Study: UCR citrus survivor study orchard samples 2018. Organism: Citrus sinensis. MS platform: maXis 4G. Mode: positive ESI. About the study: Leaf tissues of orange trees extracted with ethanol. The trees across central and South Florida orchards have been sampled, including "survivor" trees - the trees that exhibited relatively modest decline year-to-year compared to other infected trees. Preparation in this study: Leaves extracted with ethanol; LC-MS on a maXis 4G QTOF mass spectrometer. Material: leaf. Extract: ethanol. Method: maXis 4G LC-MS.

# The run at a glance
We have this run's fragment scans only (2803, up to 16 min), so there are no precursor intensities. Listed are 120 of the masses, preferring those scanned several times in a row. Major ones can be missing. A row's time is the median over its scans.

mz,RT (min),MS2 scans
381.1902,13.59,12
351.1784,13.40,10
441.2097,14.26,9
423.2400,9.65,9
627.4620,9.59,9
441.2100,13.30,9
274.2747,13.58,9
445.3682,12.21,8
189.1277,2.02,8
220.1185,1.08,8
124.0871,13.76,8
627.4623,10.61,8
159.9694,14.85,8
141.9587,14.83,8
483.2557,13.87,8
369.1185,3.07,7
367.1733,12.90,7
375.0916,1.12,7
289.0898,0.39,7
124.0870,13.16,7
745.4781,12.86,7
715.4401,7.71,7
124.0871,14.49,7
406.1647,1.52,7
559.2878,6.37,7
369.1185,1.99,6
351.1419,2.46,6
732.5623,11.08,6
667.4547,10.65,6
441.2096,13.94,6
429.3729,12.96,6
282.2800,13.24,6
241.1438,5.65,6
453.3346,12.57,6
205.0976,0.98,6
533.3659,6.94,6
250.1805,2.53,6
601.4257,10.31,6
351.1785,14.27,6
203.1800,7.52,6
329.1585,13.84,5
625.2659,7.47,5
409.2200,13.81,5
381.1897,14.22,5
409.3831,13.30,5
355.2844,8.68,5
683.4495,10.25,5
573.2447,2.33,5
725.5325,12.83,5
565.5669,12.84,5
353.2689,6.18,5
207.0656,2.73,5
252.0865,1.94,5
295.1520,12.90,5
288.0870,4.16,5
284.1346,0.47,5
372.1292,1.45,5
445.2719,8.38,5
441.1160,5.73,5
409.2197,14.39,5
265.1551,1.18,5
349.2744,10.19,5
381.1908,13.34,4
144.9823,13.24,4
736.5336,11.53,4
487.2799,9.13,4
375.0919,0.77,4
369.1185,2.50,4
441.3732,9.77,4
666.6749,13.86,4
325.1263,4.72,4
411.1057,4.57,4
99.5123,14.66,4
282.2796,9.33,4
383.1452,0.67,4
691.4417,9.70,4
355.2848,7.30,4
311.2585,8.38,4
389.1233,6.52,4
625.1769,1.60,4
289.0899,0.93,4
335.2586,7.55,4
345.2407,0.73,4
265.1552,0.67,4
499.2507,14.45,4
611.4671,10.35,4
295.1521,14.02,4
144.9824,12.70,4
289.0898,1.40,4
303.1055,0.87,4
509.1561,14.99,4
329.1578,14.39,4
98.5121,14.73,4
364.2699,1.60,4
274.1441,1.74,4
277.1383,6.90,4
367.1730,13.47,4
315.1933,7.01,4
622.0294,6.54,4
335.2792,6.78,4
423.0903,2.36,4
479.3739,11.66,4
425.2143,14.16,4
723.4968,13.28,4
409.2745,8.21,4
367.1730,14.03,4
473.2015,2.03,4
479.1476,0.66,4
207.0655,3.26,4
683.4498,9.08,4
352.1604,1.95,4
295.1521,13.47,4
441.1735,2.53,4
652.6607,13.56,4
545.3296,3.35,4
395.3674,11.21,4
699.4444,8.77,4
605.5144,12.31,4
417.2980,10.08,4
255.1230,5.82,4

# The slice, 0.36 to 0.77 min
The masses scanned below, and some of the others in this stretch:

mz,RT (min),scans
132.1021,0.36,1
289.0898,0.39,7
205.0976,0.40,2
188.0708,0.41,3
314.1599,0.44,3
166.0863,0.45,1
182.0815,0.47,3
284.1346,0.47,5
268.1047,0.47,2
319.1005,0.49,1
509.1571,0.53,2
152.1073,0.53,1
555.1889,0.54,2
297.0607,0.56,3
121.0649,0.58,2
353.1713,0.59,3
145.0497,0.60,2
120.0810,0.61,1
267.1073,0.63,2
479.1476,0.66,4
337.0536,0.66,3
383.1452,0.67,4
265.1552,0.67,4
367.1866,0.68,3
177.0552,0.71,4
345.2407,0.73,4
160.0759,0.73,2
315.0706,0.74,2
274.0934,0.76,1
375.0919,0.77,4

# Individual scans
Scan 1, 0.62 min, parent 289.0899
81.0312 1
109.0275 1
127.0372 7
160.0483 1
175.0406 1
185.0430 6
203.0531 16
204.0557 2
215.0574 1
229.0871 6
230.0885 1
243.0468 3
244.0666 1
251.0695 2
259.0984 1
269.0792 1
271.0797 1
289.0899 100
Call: C10H18NaO8+; most likely C10H18O8 as [M+Na]+. No structure assigned.
Candidates for C10H18O8 [M+Na]+, with the chance of each:
  CC(C)(OC1OC(CO)C(O)C(O)C1O)C(=O)O: 50%
  other: 50%
Annotated peaks:
  289.0899 C10H18NaO8+ precursor
  271.0797 C10H16NaO7+ (H2O lost)
  243.0468 C8H12NaO7+ (C2H6O lost)
  203.0531 C6H12NaO6+ (C4H6O2 lost)
  185.0430 C6H10NaO5+
  127.0372 C4H8NaO3+

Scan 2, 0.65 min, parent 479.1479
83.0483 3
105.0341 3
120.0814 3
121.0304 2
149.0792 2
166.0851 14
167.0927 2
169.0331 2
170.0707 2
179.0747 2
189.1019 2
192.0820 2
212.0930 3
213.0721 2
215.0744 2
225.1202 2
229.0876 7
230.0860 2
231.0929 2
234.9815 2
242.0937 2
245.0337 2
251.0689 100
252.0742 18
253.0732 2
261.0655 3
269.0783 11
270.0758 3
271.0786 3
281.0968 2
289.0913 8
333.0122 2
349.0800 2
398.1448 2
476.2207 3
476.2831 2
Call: Ion formula C28H24NaO6+; adduct and structure open. This scan alone may not settle the call.
Annotated peaks:
  269.0783 C14H14NaO4+
  251.0689 C14H12NaO3+

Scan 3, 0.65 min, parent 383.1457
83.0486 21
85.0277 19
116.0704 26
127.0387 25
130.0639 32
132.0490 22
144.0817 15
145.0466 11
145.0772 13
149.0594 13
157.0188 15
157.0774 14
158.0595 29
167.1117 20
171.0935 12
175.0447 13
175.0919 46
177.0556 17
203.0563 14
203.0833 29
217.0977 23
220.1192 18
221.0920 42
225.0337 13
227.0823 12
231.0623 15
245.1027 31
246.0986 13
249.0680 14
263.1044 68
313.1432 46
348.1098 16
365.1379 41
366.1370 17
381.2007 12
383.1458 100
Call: Ion formula C17H23N2O8+; adduct and structure open. This scan alone may not settle the call.

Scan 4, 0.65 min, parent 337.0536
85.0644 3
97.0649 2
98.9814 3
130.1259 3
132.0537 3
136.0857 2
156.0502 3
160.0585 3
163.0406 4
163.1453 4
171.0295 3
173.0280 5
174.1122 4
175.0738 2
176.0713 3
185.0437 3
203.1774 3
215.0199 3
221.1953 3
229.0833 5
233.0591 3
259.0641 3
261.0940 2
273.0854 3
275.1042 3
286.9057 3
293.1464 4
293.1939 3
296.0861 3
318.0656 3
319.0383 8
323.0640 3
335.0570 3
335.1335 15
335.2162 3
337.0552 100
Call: Ion formula probably C13H14NaO9+.

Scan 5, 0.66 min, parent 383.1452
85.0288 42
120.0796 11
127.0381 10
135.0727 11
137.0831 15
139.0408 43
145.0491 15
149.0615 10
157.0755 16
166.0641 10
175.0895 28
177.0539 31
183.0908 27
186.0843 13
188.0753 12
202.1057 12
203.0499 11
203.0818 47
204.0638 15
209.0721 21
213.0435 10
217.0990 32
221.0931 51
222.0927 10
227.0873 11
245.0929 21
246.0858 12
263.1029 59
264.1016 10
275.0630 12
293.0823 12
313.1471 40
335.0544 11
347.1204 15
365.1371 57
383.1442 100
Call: Ion formula probably C17H23N2O8+.
Candidates for C17H22N2O8 [M+H]+, with the chance of each:
  CC(=O)OCC1OC(N2C=CCC(C(N)=O)=C2)C(OC(C)=O)C1OC(C)=O: 14%
  other: 86%
Annotated peaks:
  383.1442 C17H23N2O8+ precursor
  275.0630 C10H13NO8+•
  263.1029 C13H15N2O4+
  246.0858 C9H14N2O6+•
  245.0929 C13H13N2O3+
  227.0873 C6H15N2O7+
  221.0931 C11H13N2O3+
  209.0721 C13H9N2O+
  203.0818 C11H11N2O2+
  177.0539 C10H9O3+
  157.0755 C10H9N2+
  145.0491 C6H9O4+
  137.0831 C8H11NO+•
  85.0288 C4H5O2+

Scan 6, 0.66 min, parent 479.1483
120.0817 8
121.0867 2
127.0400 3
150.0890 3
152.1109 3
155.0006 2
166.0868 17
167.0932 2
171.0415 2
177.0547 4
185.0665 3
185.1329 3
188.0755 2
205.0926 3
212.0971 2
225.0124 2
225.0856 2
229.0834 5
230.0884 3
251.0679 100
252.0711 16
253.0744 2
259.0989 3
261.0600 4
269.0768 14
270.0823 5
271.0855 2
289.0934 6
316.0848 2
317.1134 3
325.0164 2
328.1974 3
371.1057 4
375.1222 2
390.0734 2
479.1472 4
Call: Ion formula C28H24NaO6+; adduct and structure open. Likely class: Coumarins and derivatives.
Annotated peaks:
  479.1472 C28H24NaO6+ precursor
  251.0679 C14H12NaO3+
  229.0834 C12H14NaO3+

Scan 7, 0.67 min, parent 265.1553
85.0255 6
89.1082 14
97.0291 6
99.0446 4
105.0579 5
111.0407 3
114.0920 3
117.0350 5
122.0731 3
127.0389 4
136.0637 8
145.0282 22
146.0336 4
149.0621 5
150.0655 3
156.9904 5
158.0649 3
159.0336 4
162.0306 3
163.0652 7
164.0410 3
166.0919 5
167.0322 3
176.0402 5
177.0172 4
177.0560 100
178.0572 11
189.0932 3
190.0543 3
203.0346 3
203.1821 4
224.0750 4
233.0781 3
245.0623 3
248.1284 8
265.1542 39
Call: Ion formula C14H21N2O3+; adduct and structure open.

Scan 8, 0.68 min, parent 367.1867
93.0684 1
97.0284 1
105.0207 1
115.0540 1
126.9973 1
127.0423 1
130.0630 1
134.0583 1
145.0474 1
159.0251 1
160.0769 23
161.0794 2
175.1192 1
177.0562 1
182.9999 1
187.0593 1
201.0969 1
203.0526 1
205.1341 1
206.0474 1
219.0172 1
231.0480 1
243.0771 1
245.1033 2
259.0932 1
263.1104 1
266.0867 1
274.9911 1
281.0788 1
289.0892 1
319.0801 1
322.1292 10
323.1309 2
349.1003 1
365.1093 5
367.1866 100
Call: Ion formula probably C18H27N2O6+. This scan alone may not settle the call.
Candidates for C18H26N2O6 [M+H]+, with the chance of each:
  CN(C)CCc1c[nH]c2cccc(OC3(CO)OC(CO)C(O)C3O)c12: 6%
  CN(C)CCc1c[nH]c2ccc(OC3OC(CO)C(O)C(O)C3O)cc12: 5%
  other: 89%
Annotated peaks:
  367.1866 C18H27N2O6+ precursor
  322.1292 C16H20NO6+ (C2H7N lost)
  205.1341 C12H17N2O+
  160.0769 C10H10NO+

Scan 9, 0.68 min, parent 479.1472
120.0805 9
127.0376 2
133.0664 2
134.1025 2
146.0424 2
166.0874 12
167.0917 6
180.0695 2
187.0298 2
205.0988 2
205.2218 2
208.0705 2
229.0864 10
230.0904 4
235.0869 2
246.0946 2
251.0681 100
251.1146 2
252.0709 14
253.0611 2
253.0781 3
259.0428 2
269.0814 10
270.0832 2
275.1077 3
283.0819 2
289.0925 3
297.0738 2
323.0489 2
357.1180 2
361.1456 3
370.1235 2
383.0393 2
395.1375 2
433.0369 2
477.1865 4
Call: Ion formula C28H24NaO6+; adduct and structure open. Likely class: Coumarins and derivatives.
Annotated peaks:
  269.0814 C16H13O4+
  251.0681 C14H12NaO3+
  229.0864 C14H13O3+

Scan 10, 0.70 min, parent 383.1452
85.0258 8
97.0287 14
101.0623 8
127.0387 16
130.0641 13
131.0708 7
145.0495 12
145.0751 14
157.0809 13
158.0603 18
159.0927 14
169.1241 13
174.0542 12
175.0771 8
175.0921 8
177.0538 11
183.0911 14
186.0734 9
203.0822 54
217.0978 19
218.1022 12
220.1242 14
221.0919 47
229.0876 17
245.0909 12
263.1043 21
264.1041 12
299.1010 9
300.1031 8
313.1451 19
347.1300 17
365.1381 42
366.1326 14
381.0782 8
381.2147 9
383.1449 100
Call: Ion formula probably C17H23N2O8+.

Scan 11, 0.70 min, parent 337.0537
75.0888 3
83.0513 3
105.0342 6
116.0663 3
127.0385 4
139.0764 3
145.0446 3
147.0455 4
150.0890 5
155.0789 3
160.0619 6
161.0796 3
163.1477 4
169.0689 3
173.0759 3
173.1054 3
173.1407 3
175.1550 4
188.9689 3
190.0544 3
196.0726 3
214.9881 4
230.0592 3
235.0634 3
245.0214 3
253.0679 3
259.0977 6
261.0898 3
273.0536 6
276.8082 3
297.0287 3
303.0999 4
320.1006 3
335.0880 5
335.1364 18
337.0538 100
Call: Ion formula probably C13H14NaO9+. Another ion of the same compound would help confirm this.

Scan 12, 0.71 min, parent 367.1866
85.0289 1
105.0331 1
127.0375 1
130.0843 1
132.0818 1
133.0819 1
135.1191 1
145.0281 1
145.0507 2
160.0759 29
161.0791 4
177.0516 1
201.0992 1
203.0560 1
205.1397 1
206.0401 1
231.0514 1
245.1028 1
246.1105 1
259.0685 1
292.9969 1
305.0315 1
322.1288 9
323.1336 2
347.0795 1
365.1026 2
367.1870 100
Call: [M+H]+ of C18H26N2O6; a weak lead is CN(C)CCc1c[nH]c2ccc(OC3OC(CO)C(O)C(O)C3O)cc12 or something close to it.
Annotated peaks:
  367.1870 C18H27N2O6+ precursor
  322.1288 C16H20NO6+ (C2H7N lost)
  245.1028 C11H17O6+
  177.0516 C5H9N2O5+
  160.0759 C10H10NO+

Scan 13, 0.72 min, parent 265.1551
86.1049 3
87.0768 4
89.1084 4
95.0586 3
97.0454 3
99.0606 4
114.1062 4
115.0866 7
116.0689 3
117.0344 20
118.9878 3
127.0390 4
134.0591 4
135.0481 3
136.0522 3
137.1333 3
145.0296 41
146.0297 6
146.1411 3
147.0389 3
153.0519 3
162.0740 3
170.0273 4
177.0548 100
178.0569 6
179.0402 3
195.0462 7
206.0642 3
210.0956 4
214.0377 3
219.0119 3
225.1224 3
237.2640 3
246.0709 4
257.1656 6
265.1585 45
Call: Tentatively Feruloylputrescine, COc1cc(C=CC(=O)NCCCCN)ccc1O (C14H20N2O3, [M+H]+). Likely class: Cinnamic acids and derivatives.
Candidates for C14H20N2O3 [M+H]+, with the chance of each:
  Feruloylputrescine, COc1cc(C=CC(=O)NCCCCN)ccc1O: 60%
  COc1ccc(C=CC(=O)NCCCCN)cc1O: 7%
  other: 33%
Annotated peaks:
  177.0548 C10H9O3+ (C4H12N2 lost)
  145.0296 C9H5O2+
  117.0344 C8H5O+
  115.0866 C5H11N2O+

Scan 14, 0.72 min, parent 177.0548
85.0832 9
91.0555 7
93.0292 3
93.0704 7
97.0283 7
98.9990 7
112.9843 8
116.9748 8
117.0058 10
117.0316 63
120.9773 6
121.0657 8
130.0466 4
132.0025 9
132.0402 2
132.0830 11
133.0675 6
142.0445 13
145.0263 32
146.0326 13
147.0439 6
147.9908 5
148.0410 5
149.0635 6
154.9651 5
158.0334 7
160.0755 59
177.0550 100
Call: Ion formula probably C10H9O3+. Possibly formed in the source. Much of the strong signal is not assigned to this ion.

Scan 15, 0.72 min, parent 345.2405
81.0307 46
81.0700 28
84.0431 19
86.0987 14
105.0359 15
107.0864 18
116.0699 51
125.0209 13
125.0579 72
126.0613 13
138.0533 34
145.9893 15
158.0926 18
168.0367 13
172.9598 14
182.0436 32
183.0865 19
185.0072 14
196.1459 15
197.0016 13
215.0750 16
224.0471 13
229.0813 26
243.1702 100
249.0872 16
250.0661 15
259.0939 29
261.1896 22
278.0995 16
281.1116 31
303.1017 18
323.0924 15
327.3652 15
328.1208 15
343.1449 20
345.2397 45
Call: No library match. No formula scored well. By mass alone: 81.0700 C6H9+.

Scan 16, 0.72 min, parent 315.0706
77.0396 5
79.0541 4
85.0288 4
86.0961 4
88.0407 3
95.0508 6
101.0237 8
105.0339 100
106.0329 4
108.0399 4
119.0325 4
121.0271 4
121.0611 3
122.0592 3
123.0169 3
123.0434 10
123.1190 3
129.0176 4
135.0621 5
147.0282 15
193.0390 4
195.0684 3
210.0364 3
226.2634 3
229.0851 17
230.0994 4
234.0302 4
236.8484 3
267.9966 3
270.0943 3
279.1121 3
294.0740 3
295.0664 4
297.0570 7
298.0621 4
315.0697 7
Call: Ion formula probably C13H15O9+. Another ion of the same compound would help confirm this.
Annotated peaks:
  315.0697 C13H15O9+ precursor
  147.0282 C5H7O5+
  129.0176 C5H5O4+
  123.0434 C7H7O2+
  105.0339 C7H5O+
  101.0237 C4H5O3+
  85.0288 C4H5O2+
  77.0396 C6H5+

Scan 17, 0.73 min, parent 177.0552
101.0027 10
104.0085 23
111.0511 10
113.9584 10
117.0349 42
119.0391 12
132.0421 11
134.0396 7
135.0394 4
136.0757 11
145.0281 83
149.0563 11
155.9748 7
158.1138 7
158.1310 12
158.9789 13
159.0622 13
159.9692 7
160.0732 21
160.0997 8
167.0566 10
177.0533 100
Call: Ion formula C10H9O3+; adduct and structure open. Possibly formed in the source.

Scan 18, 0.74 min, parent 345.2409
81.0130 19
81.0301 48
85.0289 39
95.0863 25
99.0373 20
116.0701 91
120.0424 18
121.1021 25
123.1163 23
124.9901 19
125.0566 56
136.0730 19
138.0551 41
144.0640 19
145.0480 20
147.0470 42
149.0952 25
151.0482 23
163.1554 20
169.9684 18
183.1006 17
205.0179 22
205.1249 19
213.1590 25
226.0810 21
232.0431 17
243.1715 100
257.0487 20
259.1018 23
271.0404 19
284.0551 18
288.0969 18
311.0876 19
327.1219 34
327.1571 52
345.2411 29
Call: Ion formula probably C20H34NaO3+. Much of the strong signal is not assigned to this ion.

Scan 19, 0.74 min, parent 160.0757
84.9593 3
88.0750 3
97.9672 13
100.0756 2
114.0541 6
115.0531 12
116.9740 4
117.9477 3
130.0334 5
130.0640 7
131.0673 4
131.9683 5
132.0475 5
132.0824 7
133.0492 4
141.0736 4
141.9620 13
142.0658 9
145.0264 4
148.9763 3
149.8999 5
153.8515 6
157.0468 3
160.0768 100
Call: C10H10NO+; most likely C10H9NO as [M+H]+. No structure assigned.

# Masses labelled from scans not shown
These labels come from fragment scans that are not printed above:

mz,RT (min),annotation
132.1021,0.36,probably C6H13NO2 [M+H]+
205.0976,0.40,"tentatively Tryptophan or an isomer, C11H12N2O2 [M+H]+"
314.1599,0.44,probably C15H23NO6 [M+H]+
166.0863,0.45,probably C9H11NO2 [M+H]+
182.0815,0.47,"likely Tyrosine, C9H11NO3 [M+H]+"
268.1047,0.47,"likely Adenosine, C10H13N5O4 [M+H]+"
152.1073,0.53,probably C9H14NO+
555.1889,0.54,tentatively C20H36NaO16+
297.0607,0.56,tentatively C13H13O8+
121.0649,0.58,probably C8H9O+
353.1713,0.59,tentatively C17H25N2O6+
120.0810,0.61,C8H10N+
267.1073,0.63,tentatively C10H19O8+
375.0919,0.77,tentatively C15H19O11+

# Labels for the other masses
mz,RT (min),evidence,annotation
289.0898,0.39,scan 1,probably C10H18O8 [M+Na]+
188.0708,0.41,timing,probably [M+H-NH3]+ of the molecule that gives 205.0976 (tentatively Tryptophan or an isomer)
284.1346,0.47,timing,probably [M+NH4]+ of the molecule that gives 289.0898 (C10H18O8)
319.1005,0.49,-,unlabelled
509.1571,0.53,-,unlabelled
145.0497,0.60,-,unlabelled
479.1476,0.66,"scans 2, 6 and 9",probably C28H24NaO6+
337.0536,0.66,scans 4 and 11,tentatively C13H14NaO9+
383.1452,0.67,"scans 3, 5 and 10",probably C17H23N2O8+
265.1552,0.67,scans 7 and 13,"tentatively Feruloylputrescine, C14H20N2O3 [M+H]+"
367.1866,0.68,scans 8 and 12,"tentatively CN(C)CCc1c[nH]c2ccc(OC3OC(CO)C(O)C(O)C3O)cc12 or an isomer, C18H26N2O6 [M+H]+"
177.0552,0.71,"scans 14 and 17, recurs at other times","tentatively C10H9O3+ (the spectrum may be mixed) (perhaps background, or a peak's tail)"
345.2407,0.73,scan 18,tentatively C20H34NaO3+ (the spectrum may be mixed)
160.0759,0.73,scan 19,probably C10H9NO [M+H]+
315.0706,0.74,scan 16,tentatively C13H15O9+
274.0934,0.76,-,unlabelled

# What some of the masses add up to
- At 0.39 min, 2 masses probably come from one molecule, C10H18O8: 289.0898 [M+Na]+ and 284.1346 [M+NH4]+.
- At 0.40 min, 2 masses probably come from one molecule, tentatively Tryptophan or an isomer (C11H12N2O2): 205.0976 [M+H]+ and 188.0708 [M+H-NH3]+.